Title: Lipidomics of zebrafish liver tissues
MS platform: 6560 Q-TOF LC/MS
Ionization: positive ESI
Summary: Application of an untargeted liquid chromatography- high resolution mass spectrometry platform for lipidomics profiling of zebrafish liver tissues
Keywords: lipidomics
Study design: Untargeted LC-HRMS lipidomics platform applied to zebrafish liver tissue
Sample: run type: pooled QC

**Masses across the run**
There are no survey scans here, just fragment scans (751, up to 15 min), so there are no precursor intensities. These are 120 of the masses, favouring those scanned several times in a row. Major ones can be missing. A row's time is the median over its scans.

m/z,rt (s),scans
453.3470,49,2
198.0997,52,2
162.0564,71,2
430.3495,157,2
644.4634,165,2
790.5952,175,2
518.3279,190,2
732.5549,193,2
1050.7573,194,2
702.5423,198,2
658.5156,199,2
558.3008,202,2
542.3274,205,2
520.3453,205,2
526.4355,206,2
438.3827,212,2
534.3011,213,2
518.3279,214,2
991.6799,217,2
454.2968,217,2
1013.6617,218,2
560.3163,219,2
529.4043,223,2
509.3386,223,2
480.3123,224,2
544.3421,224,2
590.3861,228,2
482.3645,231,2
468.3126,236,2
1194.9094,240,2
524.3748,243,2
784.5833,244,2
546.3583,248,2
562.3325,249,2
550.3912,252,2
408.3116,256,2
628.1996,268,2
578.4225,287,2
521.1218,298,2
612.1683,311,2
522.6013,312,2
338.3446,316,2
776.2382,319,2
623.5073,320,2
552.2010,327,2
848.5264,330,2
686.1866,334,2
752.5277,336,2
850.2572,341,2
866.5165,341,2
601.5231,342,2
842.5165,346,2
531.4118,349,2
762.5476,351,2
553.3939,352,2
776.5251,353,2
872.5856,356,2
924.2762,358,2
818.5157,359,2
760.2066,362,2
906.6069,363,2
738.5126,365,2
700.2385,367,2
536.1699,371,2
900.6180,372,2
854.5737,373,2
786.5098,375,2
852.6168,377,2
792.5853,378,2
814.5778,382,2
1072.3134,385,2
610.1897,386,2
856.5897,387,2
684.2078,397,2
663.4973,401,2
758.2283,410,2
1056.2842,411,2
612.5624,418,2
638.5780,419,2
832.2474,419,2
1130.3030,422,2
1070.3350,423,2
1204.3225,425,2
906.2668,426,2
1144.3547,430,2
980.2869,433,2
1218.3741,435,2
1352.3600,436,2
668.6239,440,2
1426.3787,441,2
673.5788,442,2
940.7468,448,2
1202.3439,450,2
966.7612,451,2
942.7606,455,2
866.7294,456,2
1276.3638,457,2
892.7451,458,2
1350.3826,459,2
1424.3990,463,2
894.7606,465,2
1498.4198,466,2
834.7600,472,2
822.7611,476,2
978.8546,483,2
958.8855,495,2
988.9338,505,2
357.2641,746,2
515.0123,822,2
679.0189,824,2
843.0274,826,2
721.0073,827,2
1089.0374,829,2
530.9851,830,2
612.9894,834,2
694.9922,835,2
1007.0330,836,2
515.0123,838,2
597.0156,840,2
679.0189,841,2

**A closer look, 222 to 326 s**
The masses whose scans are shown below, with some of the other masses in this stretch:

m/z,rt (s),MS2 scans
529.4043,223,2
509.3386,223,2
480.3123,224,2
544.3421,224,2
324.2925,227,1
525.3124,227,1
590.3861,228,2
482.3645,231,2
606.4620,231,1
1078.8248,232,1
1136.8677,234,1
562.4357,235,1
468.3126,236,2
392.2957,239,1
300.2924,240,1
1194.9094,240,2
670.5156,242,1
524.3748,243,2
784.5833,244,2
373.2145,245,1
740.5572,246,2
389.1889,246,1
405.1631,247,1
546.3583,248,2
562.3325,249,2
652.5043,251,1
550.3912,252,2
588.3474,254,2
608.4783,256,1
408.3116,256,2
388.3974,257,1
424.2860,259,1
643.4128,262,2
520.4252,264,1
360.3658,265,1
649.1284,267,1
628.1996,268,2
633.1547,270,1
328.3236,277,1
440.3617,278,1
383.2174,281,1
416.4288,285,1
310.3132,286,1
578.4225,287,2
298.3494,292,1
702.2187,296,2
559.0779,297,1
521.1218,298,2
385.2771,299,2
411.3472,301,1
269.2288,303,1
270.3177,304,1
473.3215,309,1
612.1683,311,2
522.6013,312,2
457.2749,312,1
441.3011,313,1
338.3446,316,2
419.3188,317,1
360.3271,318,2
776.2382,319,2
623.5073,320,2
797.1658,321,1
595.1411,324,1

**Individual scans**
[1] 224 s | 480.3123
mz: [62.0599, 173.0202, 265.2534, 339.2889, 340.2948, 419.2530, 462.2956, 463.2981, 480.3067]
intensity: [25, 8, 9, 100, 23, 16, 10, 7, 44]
LPE 18:1, C23H46NO7P, [M+H]+; lysophosphatidylethanolamine by its class-specific fragments. Double-bond position and branching are not determined.
Peak assignments:
480.3067 C23H47NO7P+ (precursor)
339.2889 C21H39O3+
173.0202 C3H10O6P+
62.0599 C2H8NO+

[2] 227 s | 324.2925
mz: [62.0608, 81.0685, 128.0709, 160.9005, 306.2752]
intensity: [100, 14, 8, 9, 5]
N-acylethanolamine; NAE 18:2; C20H37NO2; [M+H]+. The chain is known only by its carbons and double bonds.
Peak assignments:
128.0709 C6H10NO2+
62.0608 C2H8NO+

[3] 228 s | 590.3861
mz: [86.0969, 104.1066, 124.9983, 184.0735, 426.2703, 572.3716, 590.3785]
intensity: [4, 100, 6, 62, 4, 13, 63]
Ion C30H57NO8P+, likely [M+H]+ of C30H56NO8P; structure open. Estimated probability 0.96. Class: Glycerophospholipids.
Structure candidates for C30H56NO8P [M+H]+, most likely first:
CCCCCc1oc(CCCCCCCCCCC(=O)OCC(O)COP(=O)([O-])OCC[N+](C)(C)C)c(C)c1C (in silico) (0.14)
CCCCCc1oc(CCCCCCCCCCC(=O)OC(CO)COP(=O)([O-])OCC[N+](C)(C)C)c(C)c1C (in silico) (0.06)
none of these (0.80)
Peak assignments:
590.3785 C30H57NO8P+ (precursor)
572.3716 C30H55NO7P+
184.0735 C5H15NO4P+
104.1066 C5H14NO+
86.0969 C5H12N+

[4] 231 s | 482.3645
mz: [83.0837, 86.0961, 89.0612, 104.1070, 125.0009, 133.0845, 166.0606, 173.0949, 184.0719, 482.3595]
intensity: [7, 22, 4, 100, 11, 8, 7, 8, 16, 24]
A weak lead: LPC O-16:0, C24H52NO6P, [M+H]+. This ion alone may not settle the call. Estimated probability 0.58.
Peak assignments:
482.3595 C24H53NO6P+ (precursor)
173.0949 C12H13O+
104.1070 C5H14NO+
86.0961 C5H12N+

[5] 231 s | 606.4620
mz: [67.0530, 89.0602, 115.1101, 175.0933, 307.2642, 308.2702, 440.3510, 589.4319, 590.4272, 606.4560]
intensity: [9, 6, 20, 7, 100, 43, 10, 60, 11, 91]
Tentative composition C30H65NNaO9+. This ion alone may not settle the call.

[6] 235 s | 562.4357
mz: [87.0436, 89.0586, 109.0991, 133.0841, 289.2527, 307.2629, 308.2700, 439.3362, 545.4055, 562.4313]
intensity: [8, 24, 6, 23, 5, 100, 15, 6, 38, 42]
Tentatively CCCCCC=CCC=CCCCCCCCC(=O)OCCOCCOCCOCCOCCOCCO or a related isomer (C30H56O8, [M+NH4]+). Estimated probability 0.62. Class: Fatty Acyls.
Peak assignments:
562.4313 C30H60NO8+ (precursor)
545.4055 C30H57O8+
307.2629 C20H35O2+
289.2527 C20H33O+
87.0436 C4H7O2+

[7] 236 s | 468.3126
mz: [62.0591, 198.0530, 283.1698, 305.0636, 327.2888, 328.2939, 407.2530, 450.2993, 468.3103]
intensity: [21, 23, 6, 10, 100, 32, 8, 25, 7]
Fragments are those of a lysophosphatidylethanolamine. Mass fits LPE 17:0, C22H46NO7P, as [M+H]+. Branching and the place of the chain on the backbone are not determined.
Peak assignments:
468.3103 C22H47NO7P+ (precursor)
327.2888 C20H39O3+
198.0530 C5H13NO5P+
62.0591 C2H8NO+

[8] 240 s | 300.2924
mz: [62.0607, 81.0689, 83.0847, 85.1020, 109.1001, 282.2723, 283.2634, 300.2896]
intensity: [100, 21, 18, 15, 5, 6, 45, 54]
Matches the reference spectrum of Palmitoylethanolamide. Formula C18H37NO2, ion [M+H]+, structure CCCCCCCCCCCCCCCC(=O)NCCO. Shorthand NAE 16:0. The spectrum does not place double bonds or branches. Compound class: Organic acids and derivatives > Carboximidic acids and derivatives.
Peak assignments:
300.2896 C18H38NO2+ (precursor)
283.2634 C18H35O2+
109.1001 C8H13+
85.1020 C6H13+
83.0847 C6H11+
81.0689 C6H9+
62.0607 C2H8NO+

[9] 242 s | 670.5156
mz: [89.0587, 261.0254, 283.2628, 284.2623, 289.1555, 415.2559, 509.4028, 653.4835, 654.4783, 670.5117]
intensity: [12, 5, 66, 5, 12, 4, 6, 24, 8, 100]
Tentatively CCCCCCCCCCCCCCCC(=O)OCCOCCOCCOCCOCCOCCOCCOCCOCCO or a related isomer (C34H68O11, [M+NH4]+). Estimated probability 0.67. Class: Fatty Acyls.
Peak assignments:
670.5117 C34H72NO11+ (precursor)
654.4783 C33H68NO11+
653.4835 C34H69O11+
509.4028 C27H57O8+
283.2628 C18H35O2+
89.0587 C4H9O2+

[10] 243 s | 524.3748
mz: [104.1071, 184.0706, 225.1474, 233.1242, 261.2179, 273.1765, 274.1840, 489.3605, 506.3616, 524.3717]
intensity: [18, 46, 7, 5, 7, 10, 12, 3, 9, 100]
Ion formula C26H55NO7P+; adduct and structure open.

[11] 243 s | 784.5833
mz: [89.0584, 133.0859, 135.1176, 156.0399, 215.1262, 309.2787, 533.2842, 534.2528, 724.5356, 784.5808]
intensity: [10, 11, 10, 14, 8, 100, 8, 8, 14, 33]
Ion C40H82NO13+, likely [M+NH4]+ of C40H78O13; structure open. A better scan would help confirm this. Estimated probability 0.91.
Structure candidates for C40H78O13 [M+NH4]+, most likely first:
CCCCCCCCC=CCCCCCCCC(=O)OCCOCCOCCOCCOCCOCCOCCOCCOCCOCCOCCO (in silico) (0.18)
none of these (0.82)
Peak assignments:
784.5808 C40H82NO13+ (precursor)
309.2787 C20H37O2+
135.1176 C10H15+
133.0859 C6H13O3+

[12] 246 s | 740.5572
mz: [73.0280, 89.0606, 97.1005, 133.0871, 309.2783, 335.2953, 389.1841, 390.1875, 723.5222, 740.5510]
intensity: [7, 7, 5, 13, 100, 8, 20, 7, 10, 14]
Ion C38H78NO12+, likely [M+NH4]+ of C38H74O12; structure open. Estimated probability 0.91. Class: Fatty Acyls.
Structure candidates for C38H74O12 [M+NH4]+, most likely first:
CCCCCCCCC=CCCCCCCCC(=O)OCCOCCOCCOCCOCCOCCOCCOCCOCCOCCO (in silico) (0.19)
none of these (0.81)
Peak assignments:
740.5510 C38H78NO12+ (precursor)
723.5222 C38H75O12+
309.2783 C20H37O2+
97.1005 C7H13+
89.0606 C4H9O2+
73.0280 C3H5O2+

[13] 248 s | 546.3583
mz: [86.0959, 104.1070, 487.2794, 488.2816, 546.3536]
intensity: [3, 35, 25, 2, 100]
A weak lead: LPC 18:0, C26H54NO7P, [M+Na]+. Estimated probability 0.62.
Peak assignments:
546.3536 C26H54NNaO7P+ (precursor)
487.2794 C23H45NaO7P+
104.1070 C5H14NO+
86.0959 C5H12N+

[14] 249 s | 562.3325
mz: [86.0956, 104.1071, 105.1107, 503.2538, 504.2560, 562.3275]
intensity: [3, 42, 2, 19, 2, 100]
Comes out with scan 13, and together they fit one molecule, C26H54NO7P, as [M+Na]+ there and [M+K]+ here. A weak lead: LPC 18:0, C26H54NO7P, [M+K]+. Estimated probability 0.56.
Peak assignments:
562.3275 C26H54KNO7P+ (precursor)
503.2538 C23H45KO7P+
104.1071 C5H14NO+
86.0956 C5H12N+

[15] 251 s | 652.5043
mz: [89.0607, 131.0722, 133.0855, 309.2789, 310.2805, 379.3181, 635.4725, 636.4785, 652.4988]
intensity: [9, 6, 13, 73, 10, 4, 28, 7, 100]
Tentatively CCCCCCCCC=CCCCCCCCC(=O)OCCOCCOCCOCCOCCOCCOCCOCCO or a related isomer (C34H66O10, [M+NH4]+). Estimated probability 0.58. Class: Fatty Acyls.
Peak assignments:
652.4988 C34H70NO10+ (precursor)
635.4725 C34H67O10+
309.2789 C20H37O2+

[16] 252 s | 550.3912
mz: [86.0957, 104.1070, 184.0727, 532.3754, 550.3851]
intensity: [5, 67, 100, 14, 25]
lysophosphatidylcholine; LPC 20:1; C28H56NO7P; [M+H]+.
Peak assignments:
550.3851 C28H57NO7P+ (precursor)
532.3754 C28H55NO6P+
184.0727 C5H15NO4P+
104.1070 C5H14NO+
86.0957 C5H12N+

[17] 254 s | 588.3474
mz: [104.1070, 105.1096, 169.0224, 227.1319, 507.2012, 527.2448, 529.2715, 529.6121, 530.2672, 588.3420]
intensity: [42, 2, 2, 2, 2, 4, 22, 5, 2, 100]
Elutes with scan 16, and the two masses fit one molecule, C28H56NO7P, as [M+H]+ there and [M+K]+ here. The ion is then C28H56KNO7P+.
Peak assignments:
588.3420 C28H56KNO7P+ (precursor)
104.1070 C5H14NO+

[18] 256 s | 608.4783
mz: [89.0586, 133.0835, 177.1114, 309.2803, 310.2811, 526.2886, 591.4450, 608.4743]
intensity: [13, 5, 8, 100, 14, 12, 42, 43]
Ion formula C32H66NO9+; adduct and structure open. A better scan would help confirm this.

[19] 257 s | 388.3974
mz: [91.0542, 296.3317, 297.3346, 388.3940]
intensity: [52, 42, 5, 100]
[M]+ of C27H50N: N-Benzyldimethylstearyl ammonium, CCCCCCCCCCCCCCCCCC[N+](C)(C)Cc1ccccc1, or an isomer much like it. Estimated probability 0.96. Class: Benzene and substituted derivatives.
Peak assignments:
388.3940 C27H50N+ (precursor)
296.3317 C20H42N+
91.0542 C7H7+

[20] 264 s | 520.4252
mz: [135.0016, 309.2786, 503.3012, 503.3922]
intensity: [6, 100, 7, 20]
Ion formula C28H58NO7+; adduct and structure open. A better scan would help confirm this. Some main peaks are unassigned, so the spectrum may be mixed.

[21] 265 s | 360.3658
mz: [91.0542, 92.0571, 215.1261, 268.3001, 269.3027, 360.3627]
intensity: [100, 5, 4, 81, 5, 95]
[M]+ of C25H46N: Cetalkonium, CCCCCCCCCCCCCCCC[N+](C)(C)Cc1ccccc1, or an isomer much like it. Estimated probability 0.96. Class: Benzene and substituted derivatives.
Peak assignments:
360.3627 C25H46N+ (precursor)
268.3001 C18H38N+
91.0542 C7H7+

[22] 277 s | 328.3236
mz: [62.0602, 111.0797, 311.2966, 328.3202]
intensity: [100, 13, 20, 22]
Tentatively NAE 18:0, CCCCCCCCCCCCCCCCCC(=O)NCCO or a related isomer (C20H41NO2, [M+H]+). Estimated probability 0.66. Class: Organonitrogen compounds.
Peak assignments:
328.3202 C20H42NO2+ (precursor)
111.0797 C7H11O+
62.0602 C2H8NO+

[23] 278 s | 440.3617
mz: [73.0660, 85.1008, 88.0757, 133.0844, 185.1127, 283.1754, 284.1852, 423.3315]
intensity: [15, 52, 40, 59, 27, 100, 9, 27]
Tentative composition C22H50NO7+. Estimated probability 0.72.
Peak assignments:
423.3315 C22H47O7+
283.1754 C12H27O7+
85.1008 C6H13+

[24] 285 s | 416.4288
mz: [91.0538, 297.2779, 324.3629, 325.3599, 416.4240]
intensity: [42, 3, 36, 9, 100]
Tentatively benzyl-icosyl-dimethylazanium, CCCCCCCCCCCCCCCCCCCC[N+](C)(C)Cc1ccccc1 or a related isomer (C29H54N, [M]+). Estimated probability 0.51. Class: Benzene and substituted derivatives.
Structure candidates, most likely first:
benzyl-icosyl-dimethylazanium, CCCCCCCCCCCCCCCCCCCC[N+](C)(C)Cc1ccccc1 as [M]+ (0.30)
N-benzyldocosan-1-amine, CCCCCCCCCCCCCCCCCCCCCCNCc1ccccc1 as [M+H]+ (0.05)
none of these (0.65)
Peak assignments:
416.4240 C29H54N+ (precursor)
324.3629 C22H46N+
91.0538 C7H7+

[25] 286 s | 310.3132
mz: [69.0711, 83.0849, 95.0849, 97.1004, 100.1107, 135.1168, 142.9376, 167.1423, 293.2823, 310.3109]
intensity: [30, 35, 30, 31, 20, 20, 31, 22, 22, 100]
Ion formula C20H40NO+; adduct and structure open.

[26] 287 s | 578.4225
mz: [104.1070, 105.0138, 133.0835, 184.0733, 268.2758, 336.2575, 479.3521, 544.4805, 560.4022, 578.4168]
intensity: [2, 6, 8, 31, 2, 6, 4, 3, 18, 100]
Fragments are those of a lysophosphatidylcholine. Mass fits LPC 22:1, C30H60NO7P, as [M+H]+.
Peak assignments:
578.4168 C30H61NO7P+ (precursor)
479.3521 C28H50NO3P+•
184.0733 C5H15NO4P+
104.1070 C5H14NO+

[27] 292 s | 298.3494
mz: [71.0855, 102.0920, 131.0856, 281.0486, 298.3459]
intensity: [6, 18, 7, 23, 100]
Tentative composition C20H44N+.

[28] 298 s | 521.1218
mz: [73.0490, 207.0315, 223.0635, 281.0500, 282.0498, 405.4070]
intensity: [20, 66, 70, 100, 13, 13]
Reads as siloxane background ion. Estimated probability 0.95.

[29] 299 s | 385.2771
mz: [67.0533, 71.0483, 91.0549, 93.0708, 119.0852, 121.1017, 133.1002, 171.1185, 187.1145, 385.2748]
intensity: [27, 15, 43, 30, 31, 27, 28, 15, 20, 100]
Ion formula C25H37O3+; adduct and structure open. Estimated probability 0.97.
Structure candidates, most likely first:
Ophiobolin K, CC(C)=CC=CC(C)C1CCC2(C)CC3C(C(=O)CC3(C)O)C(C=O)=CCC12 as [M+H]+ (0.14)
Ophiobolin B, CC(C)=CCCC(C)C1(O)CCC2(C)CC3C(C(=O)CC3(C)O)C(C=O)=CCC21 as [M+H-H2O]+ (0.06)
6-epi-3-Anhydroophiobolin B, CC(C)=CCCC(C)C1(O)CCC2(C)CC3C(C)=CC(=O)C3C(C=O)=CCC21 as [M+H]+ (0.04)
none of these (0.76)
Peak assignments:
385.2748 C25H37O3+ (precursor)
133.1002 C10H13+
121.1017 C9H13+
119.0852 C9H11+
91.0549 C7H7+
71.0483 C4H7O+
67.0533 C5H7+

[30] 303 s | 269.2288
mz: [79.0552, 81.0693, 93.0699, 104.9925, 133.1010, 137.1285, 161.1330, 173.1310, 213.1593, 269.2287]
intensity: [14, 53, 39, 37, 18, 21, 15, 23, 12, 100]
Small ions: 81.0693 C6H9+.

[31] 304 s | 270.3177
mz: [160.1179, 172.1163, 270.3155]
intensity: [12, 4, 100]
Ion formula C18H40N+; adduct and structure open. A better scan would help confirm this.

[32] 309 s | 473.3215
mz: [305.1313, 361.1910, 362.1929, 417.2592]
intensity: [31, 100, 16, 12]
Tentative composition C29H46O3P+. Estimated probability 0.71. Class: Benzene and substituted derivatives. A better scan would help confirm this.
Structure candidates for C29H45O3P [M+H]+, most likely first:
CC(C)(C)c1ccc(OP(C)(=O)Oc2ccc(C(C)(C)C)cc2C(C)(C)C)c(C(C)(C)C)c1 (0.20)
bis(2,4-ditert-butylphenyl) methyl phosphite, COP(Oc1ccc(C(C)(C)C)cc1C(C)(C)C)Oc1ccc(C(C)(C)C)cc1C(C)(C)C (0.07)
Cc1cc(C(C)(C)C)c(OP(O)Oc2ccc(C(C)(C)C)cc2C(C)(C)C)c(C(C)(C)C)c1 (0.03)
none of these (0.70)
Peak assignments:
361.1910 C21H30O3P+

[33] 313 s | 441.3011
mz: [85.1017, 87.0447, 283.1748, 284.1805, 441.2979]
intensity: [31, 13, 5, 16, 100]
Tentatively Diisononyl phthalate, CC(C)CCCCCCOC(=O)c1ccccc1C(=O)OCCCCCCC(C)C or a related isomer (C26H42O4, [M+Na]+). Estimated probability 0.54. Class: Benzene and substituted derivatives. This ion alone may not settle the call.
Peak assignments:
441.2979 C26H42NaO4+ (precursor)
87.0447 C4H7O2+
85.1017 C6H13+

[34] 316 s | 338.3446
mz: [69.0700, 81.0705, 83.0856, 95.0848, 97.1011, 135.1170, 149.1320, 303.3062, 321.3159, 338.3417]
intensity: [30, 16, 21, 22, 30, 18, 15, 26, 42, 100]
A weak lead: FA 22:1 amide, C22H43NO, [M+H]+. Estimated probability 0.51.
Peak assignments:
338.3417 C22H44NO+ (precursor)
149.1320 C11H17+
135.1170 C10H15+
97.1011 C7H13+
95.0848 C7H11+
83.0856 C6H11+
81.0705 C6H9+
69.0700 C5H9+

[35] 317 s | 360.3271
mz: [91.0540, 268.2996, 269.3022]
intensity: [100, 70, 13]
Appears at about the same time as scan 34, and together they fit one molecule, C22H43NO, as [M+H]+ there and [M+Na]+ here. A weak lead: FA 22:1 amide, C22H43NO, [M+Na]+. This ion alone may not settle the call. Estimated probability 0.90.
Peak assignments:
268.2996 C18H38N+
91.0540 C7H7+

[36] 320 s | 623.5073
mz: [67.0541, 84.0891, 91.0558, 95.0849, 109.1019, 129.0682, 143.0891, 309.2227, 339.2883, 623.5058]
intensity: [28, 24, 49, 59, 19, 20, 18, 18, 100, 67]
Tentative composition C41H67O4+. A better scan would help confirm this. Estimated probability 0.69.
Peak assignments:
623.5058 C41H67O4+ (precursor)
339.2883 C21H39O3+
109.1019 C8H13+
95.0849 C7H11+
67.0541 C5H7+

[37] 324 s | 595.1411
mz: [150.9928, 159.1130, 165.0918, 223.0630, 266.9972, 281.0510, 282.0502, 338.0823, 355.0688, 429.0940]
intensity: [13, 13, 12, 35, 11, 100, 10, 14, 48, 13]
Small ions: 159.1130 C7H15N2O2+.

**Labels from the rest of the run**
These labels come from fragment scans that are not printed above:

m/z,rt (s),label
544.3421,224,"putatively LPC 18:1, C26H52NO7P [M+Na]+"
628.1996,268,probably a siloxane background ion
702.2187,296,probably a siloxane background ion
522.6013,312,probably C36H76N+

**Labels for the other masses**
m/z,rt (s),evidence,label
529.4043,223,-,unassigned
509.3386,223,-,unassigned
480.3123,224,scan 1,"LPE 18:1, C23H46NO7P [M+H]+"
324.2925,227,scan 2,"NAE 18:2, C20H37NO2 [M+H]+"
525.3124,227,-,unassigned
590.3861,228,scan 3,probably C30H56NO8P [M+H]+
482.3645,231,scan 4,"tentatively LPC O-16:0, C24H52NO6P [M+H]+"
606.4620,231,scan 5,tentatively C30H65NNaO9+
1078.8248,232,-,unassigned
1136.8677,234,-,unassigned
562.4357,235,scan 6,"tentatively CCCCCC=CCC=CCCCCCCCC(=O)OCCOCCOCCOCCOCCOCCO or an isomer, C30H56O8 [M+NH4]+, usually a lab contaminant"
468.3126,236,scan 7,"LPE 17:0, C22H46NO7P [M+H]+"
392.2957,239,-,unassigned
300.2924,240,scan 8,"putatively Palmitoylethanolamide or an isomer, C18H37NO2 [M+H]+"
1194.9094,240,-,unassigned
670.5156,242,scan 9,"tentatively CCCCCCCCCCCCCCCC(=O)OCCOCCOCCOCCOCCOCCOCCOCCOCCO or an isomer, C34H68O11 [M+NH4]+, usually a lab contaminant"
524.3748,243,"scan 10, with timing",probably [M+H]+ of the molecule that gives 546.3583 (tentatively LPC 18:0)
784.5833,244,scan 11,probably C40H78O13 [M+NH4]+
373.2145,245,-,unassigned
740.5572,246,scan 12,probably C38H74O12 [M+NH4]+
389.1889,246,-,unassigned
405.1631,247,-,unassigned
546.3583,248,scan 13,"tentatively LPC 18:0, C26H54NO7P [M+Na]+"
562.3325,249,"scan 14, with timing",probably [M+K]+ of the molecule that gives 546.3583 (tentatively LPC 18:0)
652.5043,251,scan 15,"tentatively CCCCCCCCC=CCCCCCCCC(=O)OCCOCCOCCOCCOCCOCCOCCOCCO or an isomer, C34H66O10 [M+NH4]+, usually a lab contaminant"
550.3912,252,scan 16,"LPC 20:1, C28H56NO7P [M+H]+"
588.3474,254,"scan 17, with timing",probably [M+K]+ of the molecule that gives 550.3912 (LPC 20:1)
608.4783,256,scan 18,probably C32H66NO9+
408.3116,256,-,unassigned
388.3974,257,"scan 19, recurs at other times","N-Benzyldimethylstearyl ammonium or an isomer, C27H50N [M]+, usually a lab contaminant (perhaps background, or a peak's tail)"
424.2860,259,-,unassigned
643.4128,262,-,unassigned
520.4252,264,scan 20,probably C28H58NO7+ (the spectrum may be mixed)
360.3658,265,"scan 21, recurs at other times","Cetalkonium or an isomer, C25H46N [M]+, usually a lab contaminant (perhaps background, or a peak's tail)"
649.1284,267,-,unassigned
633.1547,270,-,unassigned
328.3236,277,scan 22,"tentatively NAE 18:0 or an isomer, C20H41NO2 [M+H]+"
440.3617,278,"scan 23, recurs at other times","tentatively C22H50NO7+ (perhaps background, or a peak's tail)"
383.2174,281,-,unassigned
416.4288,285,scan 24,"tentatively benzyl-icosyl-dimethylazanium or an isomer, C29H54N [M]+"
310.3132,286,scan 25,probably C20H40NO+
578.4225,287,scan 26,"LPC 22:1, C30H60NO7P [M+H]+"
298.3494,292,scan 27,tentatively C20H44N+
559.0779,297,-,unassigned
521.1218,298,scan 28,probably a siloxane background ion
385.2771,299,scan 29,C25H37O3+
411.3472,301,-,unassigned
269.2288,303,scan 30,unassigned
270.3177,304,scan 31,probably C18H40N+
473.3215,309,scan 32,tentatively C29H46O3P+
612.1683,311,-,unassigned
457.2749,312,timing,"probably [M+K]+ of the molecule that gives 441.3011 (tentatively Diisononyl phthalate or an isomer), usually a lab contaminant"
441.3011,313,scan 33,"tentatively Diisononyl phthalate or an isomer, C26H42O4 [M+Na]+, usually a lab contaminant"
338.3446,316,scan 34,"tentatively FA 22:1 amide, C22H43NO [M+H]+, usually a lab contaminant"
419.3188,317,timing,"probably [M+H]+ of the molecule that gives 441.3011 (tentatively Diisononyl phthalate or an isomer), usually a lab contaminant"
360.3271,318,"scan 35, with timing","probably [M+Na]+ of the molecule that gives 338.3446 (tentatively FA 22:1 amide), usually a lab contaminant"
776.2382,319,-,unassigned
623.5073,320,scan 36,tentatively C41H67O4+
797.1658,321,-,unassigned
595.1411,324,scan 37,unassigned

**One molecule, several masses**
- At 248 s, 3 masses probably come from one molecule, tentatively LPC 18:0 (C26H54NO7P): 546.3583 [M+Na]+, 524.3748 [M+H]+ and 562.3325 [M+K]+.
- At 252 s, 2 masses probably come from one molecule, LPC 20:1 (C28H56NO7P): 550.3912 [M+H]+ and 588.3474 [M+K]+.
- At 313 s, 3 masses probably come from one molecule, tentatively Diisononyl phthalate or an isomer (C26H42O4), usually a lab contaminant: 441.3011 [M+Na]+, 419.3188 [M+H]+ and 457.2749 [M+K]+.
- At 316 s, 2 masses probably come from one molecule, tentatively FA 22:1 amide (C22H43NO), usually a lab contaminant: 338.3446 [M+H]+ and 360.3271 [M+Na]+.